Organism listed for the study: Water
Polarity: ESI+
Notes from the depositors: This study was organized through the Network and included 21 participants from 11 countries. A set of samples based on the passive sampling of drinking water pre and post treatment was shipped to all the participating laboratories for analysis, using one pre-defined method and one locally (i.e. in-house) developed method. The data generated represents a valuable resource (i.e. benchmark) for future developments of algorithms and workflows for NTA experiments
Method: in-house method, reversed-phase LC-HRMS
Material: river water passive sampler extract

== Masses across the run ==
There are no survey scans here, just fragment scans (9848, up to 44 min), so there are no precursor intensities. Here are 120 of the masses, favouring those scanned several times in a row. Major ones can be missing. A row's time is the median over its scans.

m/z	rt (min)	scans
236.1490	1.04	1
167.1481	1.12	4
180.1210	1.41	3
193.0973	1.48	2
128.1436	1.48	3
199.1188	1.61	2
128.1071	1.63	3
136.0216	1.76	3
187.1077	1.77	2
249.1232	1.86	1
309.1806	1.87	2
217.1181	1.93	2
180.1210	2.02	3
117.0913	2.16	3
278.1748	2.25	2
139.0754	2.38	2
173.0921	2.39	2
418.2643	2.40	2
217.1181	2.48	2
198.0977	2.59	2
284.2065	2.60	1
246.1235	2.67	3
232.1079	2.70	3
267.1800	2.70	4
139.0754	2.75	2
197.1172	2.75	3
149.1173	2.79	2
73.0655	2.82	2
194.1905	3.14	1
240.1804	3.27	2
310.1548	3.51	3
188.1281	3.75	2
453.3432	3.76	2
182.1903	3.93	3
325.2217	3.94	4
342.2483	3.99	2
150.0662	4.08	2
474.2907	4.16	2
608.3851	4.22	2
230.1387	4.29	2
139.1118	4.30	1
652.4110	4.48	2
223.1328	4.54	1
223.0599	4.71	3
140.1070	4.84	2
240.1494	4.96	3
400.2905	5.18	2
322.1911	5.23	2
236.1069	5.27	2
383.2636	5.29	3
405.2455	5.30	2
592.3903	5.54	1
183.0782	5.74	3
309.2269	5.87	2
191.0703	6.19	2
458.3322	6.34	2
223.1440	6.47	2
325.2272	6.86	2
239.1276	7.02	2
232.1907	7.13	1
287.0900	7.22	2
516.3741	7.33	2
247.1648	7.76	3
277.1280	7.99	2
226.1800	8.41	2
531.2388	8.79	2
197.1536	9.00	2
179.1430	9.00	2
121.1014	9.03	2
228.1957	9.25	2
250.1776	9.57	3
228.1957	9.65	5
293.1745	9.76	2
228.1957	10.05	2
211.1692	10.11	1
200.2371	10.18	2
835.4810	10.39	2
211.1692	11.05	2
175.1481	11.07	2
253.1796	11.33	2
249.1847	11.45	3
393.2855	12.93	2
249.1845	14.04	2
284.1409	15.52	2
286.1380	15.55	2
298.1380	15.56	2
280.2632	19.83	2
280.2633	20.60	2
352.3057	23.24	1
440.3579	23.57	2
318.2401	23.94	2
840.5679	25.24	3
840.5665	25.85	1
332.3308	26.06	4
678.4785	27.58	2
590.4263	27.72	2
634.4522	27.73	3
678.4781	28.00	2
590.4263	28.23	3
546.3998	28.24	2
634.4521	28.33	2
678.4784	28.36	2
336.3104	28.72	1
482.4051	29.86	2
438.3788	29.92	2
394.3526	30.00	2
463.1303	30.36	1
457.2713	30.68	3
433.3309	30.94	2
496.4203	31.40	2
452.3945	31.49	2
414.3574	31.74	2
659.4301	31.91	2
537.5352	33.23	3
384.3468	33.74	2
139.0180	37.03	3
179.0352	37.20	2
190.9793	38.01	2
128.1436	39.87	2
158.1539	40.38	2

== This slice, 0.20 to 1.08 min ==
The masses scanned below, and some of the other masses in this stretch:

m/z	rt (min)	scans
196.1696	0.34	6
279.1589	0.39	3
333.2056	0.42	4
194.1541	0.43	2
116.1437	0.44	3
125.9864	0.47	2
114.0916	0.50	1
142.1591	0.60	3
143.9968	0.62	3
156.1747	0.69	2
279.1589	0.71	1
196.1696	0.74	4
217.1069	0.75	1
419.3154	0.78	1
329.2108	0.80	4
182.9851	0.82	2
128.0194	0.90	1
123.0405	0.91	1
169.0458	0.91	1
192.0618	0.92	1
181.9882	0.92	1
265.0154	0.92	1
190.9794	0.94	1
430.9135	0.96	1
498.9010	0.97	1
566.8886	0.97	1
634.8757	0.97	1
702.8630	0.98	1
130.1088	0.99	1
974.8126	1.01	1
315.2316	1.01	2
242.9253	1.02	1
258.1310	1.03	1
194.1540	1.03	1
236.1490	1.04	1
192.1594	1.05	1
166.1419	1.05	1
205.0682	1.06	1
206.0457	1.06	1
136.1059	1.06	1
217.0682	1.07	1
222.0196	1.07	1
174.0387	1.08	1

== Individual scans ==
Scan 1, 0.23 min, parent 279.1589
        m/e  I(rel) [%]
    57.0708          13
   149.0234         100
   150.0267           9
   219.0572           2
C16H23O4+; most likely C16H22O4 as [M+H]+. No structure assigned. Class: Benzene and substituted derivatives.
Annotated peaks:
- m/z 57.0708 C4H9+
- m/z 149.0234 C8H5O3+ (loss of C8H18O)

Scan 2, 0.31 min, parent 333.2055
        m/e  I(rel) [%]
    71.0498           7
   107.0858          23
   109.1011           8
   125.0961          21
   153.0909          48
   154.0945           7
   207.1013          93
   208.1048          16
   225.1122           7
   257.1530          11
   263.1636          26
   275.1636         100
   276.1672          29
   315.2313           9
Tentatively Cannabichromanon, CCCCCc1cc(O)c2c(c1)OC(C)(C)C(CCC(C)=O)C2=O or a related isomer (C20H28O4, [M+H]+). Class: Benzopyrans.
Candidates for C20H28O4 [M+H]+, with the chance of each:
- Cannabichromanon, CCCCCc1cc(O)c2c(c1)OC(C)(C)C(CCC(C)=O)C2=O, p=47%
- something else, p=53%
Annotated peaks:
- m/z 71.0498 C4H7O+
- m/z 107.0858 C8H11+
- m/z 109.1011 C8H13+
- m/z 125.0961 C8H13O+
- m/z 153.0909 C9H13O2+ (loss of C11H16O2)
- m/z 207.1013 C12H15O3+ (loss of C8H14O)
- m/z 225.1122 C12H17O4+ (loss of C8H12)
- m/z 257.1530 C17H21O2+ (loss of C3H8O2)
- m/z 263.1636 C16H23O3+ (loss of C4H6O)
- m/z 275.1636 C17H23O3+ (loss of C3H6O)

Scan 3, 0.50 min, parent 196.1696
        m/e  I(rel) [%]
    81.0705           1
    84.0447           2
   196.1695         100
Ion formula C12H22NO+; adduct and structure open.
Candidates for C12H21NO [M+H]+, with the chance of each:
- N-prop-2-ynylnonanamide, C#CCNC(=O)CCCCCCCC, p=7%
- CCCCCC=CCC1CCC(=O)N1 (in silico), p=3%
- something else, p=90%
Annotated peaks:
- m/z 81.0705 C6H9+ (loss of C6H13NO)
- m/z 84.0447 C4H6NO+ (loss of C8H16)
- m/z 196.1695 C12H22NO+ precursor

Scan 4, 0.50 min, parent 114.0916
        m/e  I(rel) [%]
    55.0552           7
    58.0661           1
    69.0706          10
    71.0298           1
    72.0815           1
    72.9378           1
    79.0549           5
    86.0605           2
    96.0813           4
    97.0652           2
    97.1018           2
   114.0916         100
Likely Caprolactam, OC1=NCCCCC1 or a close isomer (C6H11NO, [M+H]+).
Candidates for C6H11NO [M+H]+, with the chance of each:
- Caprolactam, OC1=NCCCCC1, p=35%
- Cyclohexanone oxime, ON=C1CCCCC1, p=7%
- something else, p=58%
Annotated peaks:
- m/z 55.0552 C4H7+ (loss of C2H5NO)
- m/z 58.0661 C3H8N+ (loss of C3H4O)
- m/z 69.0706 C5H9+ (loss of CH3NO)
- m/z 72.0815 C4H10N+ (loss of C2H2O)
- m/z 79.0549 C6H7+ (loss of H2O + NH3)
- m/z 86.0605 C4H8NO+ (loss of C2H4)
- m/z 96.0813 C6H10N+ (loss of H2O)
- m/z 97.0652 C6H9O+ (loss of NH3)
- m/z 114.0916 C6H12NO+ precursor

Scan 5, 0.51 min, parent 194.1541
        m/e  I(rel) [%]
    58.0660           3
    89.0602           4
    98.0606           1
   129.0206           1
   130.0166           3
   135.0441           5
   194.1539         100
Tentative composition C12H20NO+. This spectrum alone may not be enough to confirm it.

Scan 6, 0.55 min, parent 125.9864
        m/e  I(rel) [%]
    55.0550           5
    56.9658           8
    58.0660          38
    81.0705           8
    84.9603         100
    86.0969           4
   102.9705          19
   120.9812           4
Reads as calcium adduct ion (CaC3H4NO2+).

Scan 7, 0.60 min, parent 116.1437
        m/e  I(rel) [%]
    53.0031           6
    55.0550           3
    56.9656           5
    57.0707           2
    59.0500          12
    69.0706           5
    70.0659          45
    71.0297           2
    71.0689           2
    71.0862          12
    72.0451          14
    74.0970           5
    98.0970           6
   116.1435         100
Tentative composition C7H18N+. This spectrum alone may not be enough to confirm it.

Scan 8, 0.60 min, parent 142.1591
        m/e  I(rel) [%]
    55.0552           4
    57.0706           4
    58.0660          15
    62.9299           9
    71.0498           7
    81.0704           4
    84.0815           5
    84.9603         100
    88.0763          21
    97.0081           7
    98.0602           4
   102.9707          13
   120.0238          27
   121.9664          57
Ion formula C9H20N+; adduct and structure open. A better scan would help confirm this. Some main peaks are unassigned, so the spectrum may be mixed.

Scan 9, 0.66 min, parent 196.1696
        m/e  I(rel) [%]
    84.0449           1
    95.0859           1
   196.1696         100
Ion formula C12H22NO+; adduct and structure open.
Annotated peaks:
- m/z 84.0449 C4H6NO+ (loss of C8H16)
- m/z 95.0859 C7H11+ (loss of C5H11NO)
- m/z 196.1696 C12H22NO+ precursor

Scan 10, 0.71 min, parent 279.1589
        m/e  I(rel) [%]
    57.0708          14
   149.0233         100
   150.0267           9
C16H23O4+; most likely C16H22O4 as [M+H]+. No structure assigned.
Annotated peaks:
- m/z 57.0708 C4H9+
- m/z 149.0233 C8H5O3+ (loss of C8H18O)

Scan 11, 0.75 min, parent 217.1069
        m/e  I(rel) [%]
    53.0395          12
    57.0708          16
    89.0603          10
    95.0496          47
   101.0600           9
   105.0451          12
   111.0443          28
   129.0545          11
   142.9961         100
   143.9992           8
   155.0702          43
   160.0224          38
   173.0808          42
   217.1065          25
Tentative composition C10H17O5+.
Annotated peaks:
- m/z 53.0395 C4H5+ (loss of C6H12O5)
- m/z 57.0708 C4H9+ (loss of C6H8O5)
- m/z 89.0603 C4H9O2+ (loss of C6H8O3)
- m/z 95.0496 C6H7O+ (loss of C4H10O4)
- m/z 101.0600 C5H9O2+ (loss of C5H8O3)
- m/z 111.0443 C6H7O2+ (loss of C4H10O3)
- m/z 129.0545 C6H9O3+ (loss of C4H8O2)
- m/z 155.0702 C8H11O3+ (loss of C2H6O2)
- m/z 173.0808 C8H13O4+ (loss of C2H4O)
- m/z 217.1065 C10H17O5+ precursor

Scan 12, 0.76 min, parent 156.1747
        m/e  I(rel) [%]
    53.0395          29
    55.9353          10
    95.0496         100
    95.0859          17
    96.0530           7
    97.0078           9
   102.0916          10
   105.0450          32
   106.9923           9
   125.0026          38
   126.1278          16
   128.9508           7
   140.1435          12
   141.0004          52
C10H22N+; most likely C10H18 as [M+NH4]+. No structure assigned. Some main peaks are unassigned, so the spectrum may be mixed.

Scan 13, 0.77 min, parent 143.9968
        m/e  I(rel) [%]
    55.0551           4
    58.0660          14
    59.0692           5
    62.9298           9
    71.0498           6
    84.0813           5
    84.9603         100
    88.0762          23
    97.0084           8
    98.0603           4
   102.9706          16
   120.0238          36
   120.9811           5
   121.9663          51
Likely inorganic or metal-containing ion. A better scan would help confirm this.

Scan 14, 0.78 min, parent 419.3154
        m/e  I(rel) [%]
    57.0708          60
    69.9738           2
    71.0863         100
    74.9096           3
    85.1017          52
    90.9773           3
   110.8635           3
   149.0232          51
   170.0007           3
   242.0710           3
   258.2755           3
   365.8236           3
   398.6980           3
C26H43O4+; most likely C26H42O4 as [M+H]+. No structure assigned.
Annotated peaks:
- m/z 57.0708 C4H9+
- m/z 71.0863 C5H11+
- m/z 85.1017 C6H13+
- m/z 149.0232 C8H5O3+

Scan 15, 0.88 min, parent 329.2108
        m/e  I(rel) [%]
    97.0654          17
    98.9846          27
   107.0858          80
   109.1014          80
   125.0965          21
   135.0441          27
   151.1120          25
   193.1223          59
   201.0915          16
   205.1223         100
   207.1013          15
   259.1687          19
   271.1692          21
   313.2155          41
C21H29O3+; most likely C21H28O3 as [M+H]+. No structure assigned.
Annotated peaks:
- m/z 97.0654 C6H9O+
- m/z 107.0858 C8H11+
- m/z 109.1014 C8H13+
- m/z 125.0965 C8H13O+
- m/z 135.0441 C8H7O2+ (loss of C13H22O)
- m/z 151.1120 C10H15O+ (loss of C11H14O2)
- m/z 193.1223 C12H17O2+ (loss of C9H12O)
- m/z 201.0915 C13H13O2+ (loss of C8H16O)
- m/z 205.1223 C13H17O2+ (loss of C8H12O)
- m/z 207.1013 C12H15O3+ (loss of C9H14)
- m/z 259.1687 C17H23O2+ (loss of C4H6O)
- m/z 271.1692 C18H23O2+ (loss of C3H6O)

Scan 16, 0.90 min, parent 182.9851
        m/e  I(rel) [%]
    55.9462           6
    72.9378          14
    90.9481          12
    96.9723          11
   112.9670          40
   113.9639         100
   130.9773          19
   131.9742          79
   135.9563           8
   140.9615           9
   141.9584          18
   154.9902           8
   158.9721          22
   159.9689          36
Likely inorganic or metal-containing ion.

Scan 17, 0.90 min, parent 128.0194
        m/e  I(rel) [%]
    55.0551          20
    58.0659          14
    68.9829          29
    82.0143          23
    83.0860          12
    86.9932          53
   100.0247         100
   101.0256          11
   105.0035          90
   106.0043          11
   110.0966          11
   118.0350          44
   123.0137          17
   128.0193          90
Reads as magnesium adduct ion (MgC3H6NO3+).

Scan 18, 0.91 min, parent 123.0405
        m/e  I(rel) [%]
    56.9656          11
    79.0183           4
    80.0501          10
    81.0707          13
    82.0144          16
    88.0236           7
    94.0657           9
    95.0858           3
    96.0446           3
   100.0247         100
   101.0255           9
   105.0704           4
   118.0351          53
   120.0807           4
Reads as magnesium adduct ion (MgC4H7N2O+).

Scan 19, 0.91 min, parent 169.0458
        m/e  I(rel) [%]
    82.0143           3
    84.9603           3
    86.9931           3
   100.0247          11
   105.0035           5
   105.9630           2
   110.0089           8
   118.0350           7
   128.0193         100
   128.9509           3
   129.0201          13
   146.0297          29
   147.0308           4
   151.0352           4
Reads as magnesium adduct ion (MgC5H9N2O3+).

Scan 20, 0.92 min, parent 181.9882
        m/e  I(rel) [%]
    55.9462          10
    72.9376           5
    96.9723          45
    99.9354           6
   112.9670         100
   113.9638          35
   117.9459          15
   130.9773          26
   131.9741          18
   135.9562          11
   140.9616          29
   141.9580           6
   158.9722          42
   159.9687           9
Likely inorganic or metal-containing ion.

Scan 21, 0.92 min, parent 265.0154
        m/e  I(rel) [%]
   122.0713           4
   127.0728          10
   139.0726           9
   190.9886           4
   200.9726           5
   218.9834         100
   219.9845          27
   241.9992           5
Likely metal adduct ion.

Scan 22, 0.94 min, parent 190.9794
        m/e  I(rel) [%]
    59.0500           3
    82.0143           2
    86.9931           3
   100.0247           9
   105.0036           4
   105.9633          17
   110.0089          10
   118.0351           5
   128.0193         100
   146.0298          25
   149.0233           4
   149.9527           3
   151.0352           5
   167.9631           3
Likely inorganic or metal-containing ion. A better scan would help confirm this.

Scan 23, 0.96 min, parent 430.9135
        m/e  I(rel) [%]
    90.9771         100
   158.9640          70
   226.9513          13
Likely salt cluster ion.

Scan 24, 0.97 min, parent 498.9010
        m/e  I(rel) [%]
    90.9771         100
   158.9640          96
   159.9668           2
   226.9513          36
Likely salt cluster ion.

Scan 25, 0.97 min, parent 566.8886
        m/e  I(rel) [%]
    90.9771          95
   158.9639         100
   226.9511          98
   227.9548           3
Likely salt cluster ion.

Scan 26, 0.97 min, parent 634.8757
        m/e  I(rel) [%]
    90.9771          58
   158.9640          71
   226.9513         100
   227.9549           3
Likely salt cluster ion.

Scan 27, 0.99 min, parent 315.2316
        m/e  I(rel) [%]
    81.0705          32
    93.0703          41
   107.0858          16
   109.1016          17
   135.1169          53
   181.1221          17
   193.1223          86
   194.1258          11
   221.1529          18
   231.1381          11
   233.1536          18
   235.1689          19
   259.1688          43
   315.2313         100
C21H31O2+; most likely C21H30O2 as [M+H]+. No structure assigned.
Candidates for C21H30O2 [M+H]+, with the chance of each:
- delta9-Tetrahydrocannabinol, CCCCCc1cc(O)c2c(c1)OC(C)(C)C1CCC(C)=CC21, p=21%
- Cannabidiol, C=C(C)C1CCC(C)=CC1c1c(O)cc(CCCCC)cc1O, p=19%
- Isotetrahydrocannabinol, C=C(C)C1CCC2(C)CC1c1c(O)cc(CCCCC)cc1O2, p=4%
- C=C(C)C1CCC=C(C)C1c1c(O)cc(CCCCC)cc1O, p=4%
- CC=CC1CCC(C)=CC1c1c(O)cc(CCCCC)cc1O, p=4%
- something else, p=48%
Annotated peaks:
- m/z 81.0705 C6H9+
- m/z 93.0703 C7H9+
- m/z 107.0858 C8H11+
- m/z 109.1016 C8H13+
- m/z 135.1169 C10H15+ (loss of C11H16O2)
- m/z 181.1221 C11H17O2+ (loss of C10H14)
- m/z 193.1223 C12H17O2+ (loss of C9H14)
- m/z 221.1529 C14H21O2+ (loss of C7H10)
- m/z 231.1381 C15H19O2+ (loss of C6H12)
- m/z 233.1536 C15H21O2+ (loss of C6H10)
- m/z 235.1689 C15H23O2+ (loss of C6H8)
- m/z 259.1688 C17H23O2+ (loss of C4H8)
- m/z 315.2313 C21H31O2+ precursor

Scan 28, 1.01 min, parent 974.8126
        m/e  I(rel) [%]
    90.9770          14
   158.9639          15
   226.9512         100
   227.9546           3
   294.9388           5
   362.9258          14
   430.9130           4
Likely salt cluster ion.

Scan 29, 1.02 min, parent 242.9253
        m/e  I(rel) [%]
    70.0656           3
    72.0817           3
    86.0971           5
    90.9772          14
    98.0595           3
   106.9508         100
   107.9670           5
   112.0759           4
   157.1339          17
Likely inorganic or metal-containing ion.

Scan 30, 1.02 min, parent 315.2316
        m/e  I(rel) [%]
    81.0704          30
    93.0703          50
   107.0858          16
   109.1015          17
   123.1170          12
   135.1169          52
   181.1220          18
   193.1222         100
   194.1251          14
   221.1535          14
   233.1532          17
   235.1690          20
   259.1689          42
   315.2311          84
C21H31O2+; most likely C21H30O2 as [M+H]+. No structure assigned.
Candidates for C21H30O2 [M+H]+, with the chance of each:
- delta9-Tetrahydrocannabinol, CCCCCc1cc(O)c2c(c1)OC(C)(C)C1CCC(C)=CC21, p=21%
- Cannabidiol, C=C(C)C1CCC(C)=CC1c1c(O)cc(CCCCC)cc1O, p=19%
- Isotetrahydrocannabinol, C=C(C)C1CCC2(C)CC1c1c(O)cc(CCCCC)cc1O2, p=4%
- C=C(C)C1CCC=C(C)C1c1c(O)cc(CCCCC)cc1O, p=4%
- CC=CC1CCC(C)=CC1c1c(O)cc(CCCCC)cc1O, p=4%
- something else, p=48%
Annotated peaks:
- m/z 81.0704 C6H9+
- m/z 93.0703 C7H9+
- m/z 107.0858 C8H11+
- m/z 109.1015 C8H13+
- m/z 123.1170 C9H15+ (loss of C12H16O2)
- m/z 135.1169 C10H15+ (loss of C11H16O2)
- m/z 181.1220 C11H17O2+ (loss of C10H14)
- m/z 193.1222 C12H17O2+ (loss of C9H14)
- m/z 221.1535 C14H21O2+ (loss of C7H10)
- m/z 233.1532 C15H21O2+ (loss of C6H10)
- m/z 235.1690 C15H23O2+ (loss of C6H8)
- m/z 259.1689 C17H23O2+ (loss of C4H8)
- m/z 315.2311 C21H31O2+ precursor

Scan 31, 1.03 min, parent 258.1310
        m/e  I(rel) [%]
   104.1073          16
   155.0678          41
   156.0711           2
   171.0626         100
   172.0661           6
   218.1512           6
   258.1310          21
Tentative composition C10H21NNaO5+.
Annotated peaks:
- m/z 104.1073 C5H14NO+ (loss of C5H7NaO4)
- m/z 155.0678 C6H12NaO3+ (loss of C4H9NO2)
- m/z 171.0626 C6H12NaO4+ (loss of C4H9NO)
- m/z 258.1310 C10H21NNaO5+ precursor

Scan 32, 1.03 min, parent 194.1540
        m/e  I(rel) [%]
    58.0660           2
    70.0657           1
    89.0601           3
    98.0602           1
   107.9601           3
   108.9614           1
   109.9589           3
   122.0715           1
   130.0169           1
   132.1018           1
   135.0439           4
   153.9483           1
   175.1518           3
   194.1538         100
Tentative composition C12H20NO+. This spectrum alone may not be enough to confirm it.

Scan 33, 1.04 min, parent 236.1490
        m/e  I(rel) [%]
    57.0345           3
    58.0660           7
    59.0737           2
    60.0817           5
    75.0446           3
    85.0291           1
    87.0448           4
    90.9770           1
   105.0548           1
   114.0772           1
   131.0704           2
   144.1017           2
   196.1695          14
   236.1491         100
Tentative composition C10H22NO5+. This spectrum alone may not be enough to confirm it.
Candidates for C10H21NO5 [M+H]+, with the chance of each:
- C[N+](C)(C)C(CCOCC(O)CO)C(=O)[O-], p=53%
- something else, p=47%
Annotated peaks:
- m/z 57.0345 C3H5O+ (loss of C7H17NO4)
- m/z 58.0660 C3H8N+ (loss of C7H14O5)
- m/z 60.0817 C3H10N+ (loss of C7H12O5)
- m/z 75.0446 C3H7O2+ (loss of C7H15NO3)
- m/z 85.0291 C4H5O2+
- m/z 87.0448 C4H7O2+ (loss of C6H15NO3)
- m/z 105.0548 C4H9O3+ (loss of C6H13NO2)
- m/z 131.0704 C6H11O3+ (loss of C4H11NO2)
- m/z 144.1017 C7H14NO2+ (loss of C3H8O3)
- m/z 236.1491 C10H22NO5+ precursor

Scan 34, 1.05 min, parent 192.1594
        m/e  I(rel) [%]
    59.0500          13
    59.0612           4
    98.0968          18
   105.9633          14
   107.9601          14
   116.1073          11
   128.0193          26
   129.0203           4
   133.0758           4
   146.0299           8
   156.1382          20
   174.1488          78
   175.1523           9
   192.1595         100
Tentatively Triisopropanolamine, CC(O)CN(CC(C)O)CC(C)O (C9H21NO3, [M+H]+). This spectrum alone may not be enough to confirm it.
Candidates for C9H21NO3 [M+H]+, with the chance of each:
- Triisopropanolamine, CC(O)CN(CC(C)O)CC(C)O, p=64%
- something else, p=36%
Annotated peaks:
- m/z 59.0500 C3H7O+ (loss of C6H15NO2)
- m/z 98.0968 C6H12N+
- m/z 116.1073 C6H14NO+ (loss of C3H8O2)
- m/z 156.1382 C9H18NO+ (loss of 2 H2O)
- m/z 174.1488 C9H20NO2+ (loss of H2O)
- m/z 192.1595 C9H22NO3+ precursor

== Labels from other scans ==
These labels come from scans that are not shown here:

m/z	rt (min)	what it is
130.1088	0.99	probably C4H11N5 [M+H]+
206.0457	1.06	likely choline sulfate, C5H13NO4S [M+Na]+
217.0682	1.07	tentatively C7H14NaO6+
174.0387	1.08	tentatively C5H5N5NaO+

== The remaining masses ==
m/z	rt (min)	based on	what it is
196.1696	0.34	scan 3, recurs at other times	C12H22NO+ (perhaps background, or a peak's tail)
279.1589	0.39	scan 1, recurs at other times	probably C16H22O4 [M+H]+ (perhaps background, or a peak's tail)
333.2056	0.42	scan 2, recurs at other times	tentatively Cannabichromanon or an isomer, C20H28O4 [M+H]+ (perhaps background, or a peak's tail)
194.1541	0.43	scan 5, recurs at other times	tentatively C12H20NO+ (perhaps background, or a peak's tail)
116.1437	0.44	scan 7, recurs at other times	tentatively C7H18N+ (perhaps background, or a peak's tail)
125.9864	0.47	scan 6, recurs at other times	probably a calcium adduct ion (perhaps background, or a peak's tail)
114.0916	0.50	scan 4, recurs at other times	likely Caprolactam or an isomer, C6H11NO [M+H]+, usually a lab contaminant (perhaps background, or a peak's tail)
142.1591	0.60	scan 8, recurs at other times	probably C9H20N+ (the spectrum may be mixed) (perhaps background, or a peak's tail)
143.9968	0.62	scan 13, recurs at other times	probably an inorganic or metal-containing ion (perhaps background, or a peak's tail)
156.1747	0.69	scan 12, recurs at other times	probably C10H18 [M+NH4]+ (the spectrum may be mixed) (perhaps background, or a peak's tail)
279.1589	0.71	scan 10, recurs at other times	probably C16H22O4 [M+H]+ (perhaps background, or a peak's tail)
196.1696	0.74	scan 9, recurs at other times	C12H22NO+ (perhaps background, or a peak's tail)
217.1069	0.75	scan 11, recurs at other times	tentatively C10H17O5+ (perhaps background, or a peak's tail)
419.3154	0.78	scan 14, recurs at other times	probably C26H42O4 [M+H]+ (perhaps background, or a peak's tail)
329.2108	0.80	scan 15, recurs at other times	probably C21H28O3 [M+H]+ (perhaps background, or a peak's tail)
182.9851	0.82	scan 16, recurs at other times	probably an inorganic or metal-containing ion (perhaps background, or a peak's tail)
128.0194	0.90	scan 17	probably a magnesium adduct ion
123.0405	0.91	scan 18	probably a magnesium adduct ion
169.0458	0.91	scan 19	probably a magnesium adduct ion
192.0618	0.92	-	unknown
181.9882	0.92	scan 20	probably an inorganic or metal-containing ion
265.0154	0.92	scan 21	probably a metal adduct ion
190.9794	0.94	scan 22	probably an inorganic or metal-containing ion
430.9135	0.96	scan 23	probably a salt cluster ion
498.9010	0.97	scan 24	probably a salt cluster ion
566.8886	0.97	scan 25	probably a salt cluster ion
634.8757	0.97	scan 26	probably a salt cluster ion
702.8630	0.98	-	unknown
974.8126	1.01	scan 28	probably a salt cluster ion
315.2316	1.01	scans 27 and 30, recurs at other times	probably C21H30O2 [M+H]+ (perhaps background, or a peak's tail)
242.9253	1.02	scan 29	probably an inorganic or metal-containing ion
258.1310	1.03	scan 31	tentatively C10H21NNaO5+
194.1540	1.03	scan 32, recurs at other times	tentatively C12H20NO+ (perhaps background, or a peak's tail)
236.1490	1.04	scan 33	tentatively C10H22NO5+
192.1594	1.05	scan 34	tentatively Triisopropanolamine, C9H21NO3 [M+H]+, usually a lab contaminant
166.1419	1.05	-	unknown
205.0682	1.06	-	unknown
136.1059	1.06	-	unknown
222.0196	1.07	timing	probably [M+K]+ of the molecule that gives 206.0457 (likely choline sulfate)

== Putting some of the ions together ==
- At 1.06 min, 2 masses probably come from one molecule, likely choline sulfate (C5H13NO4S): 206.0457 [M+Na]+ and 222.0196 [M+K]+.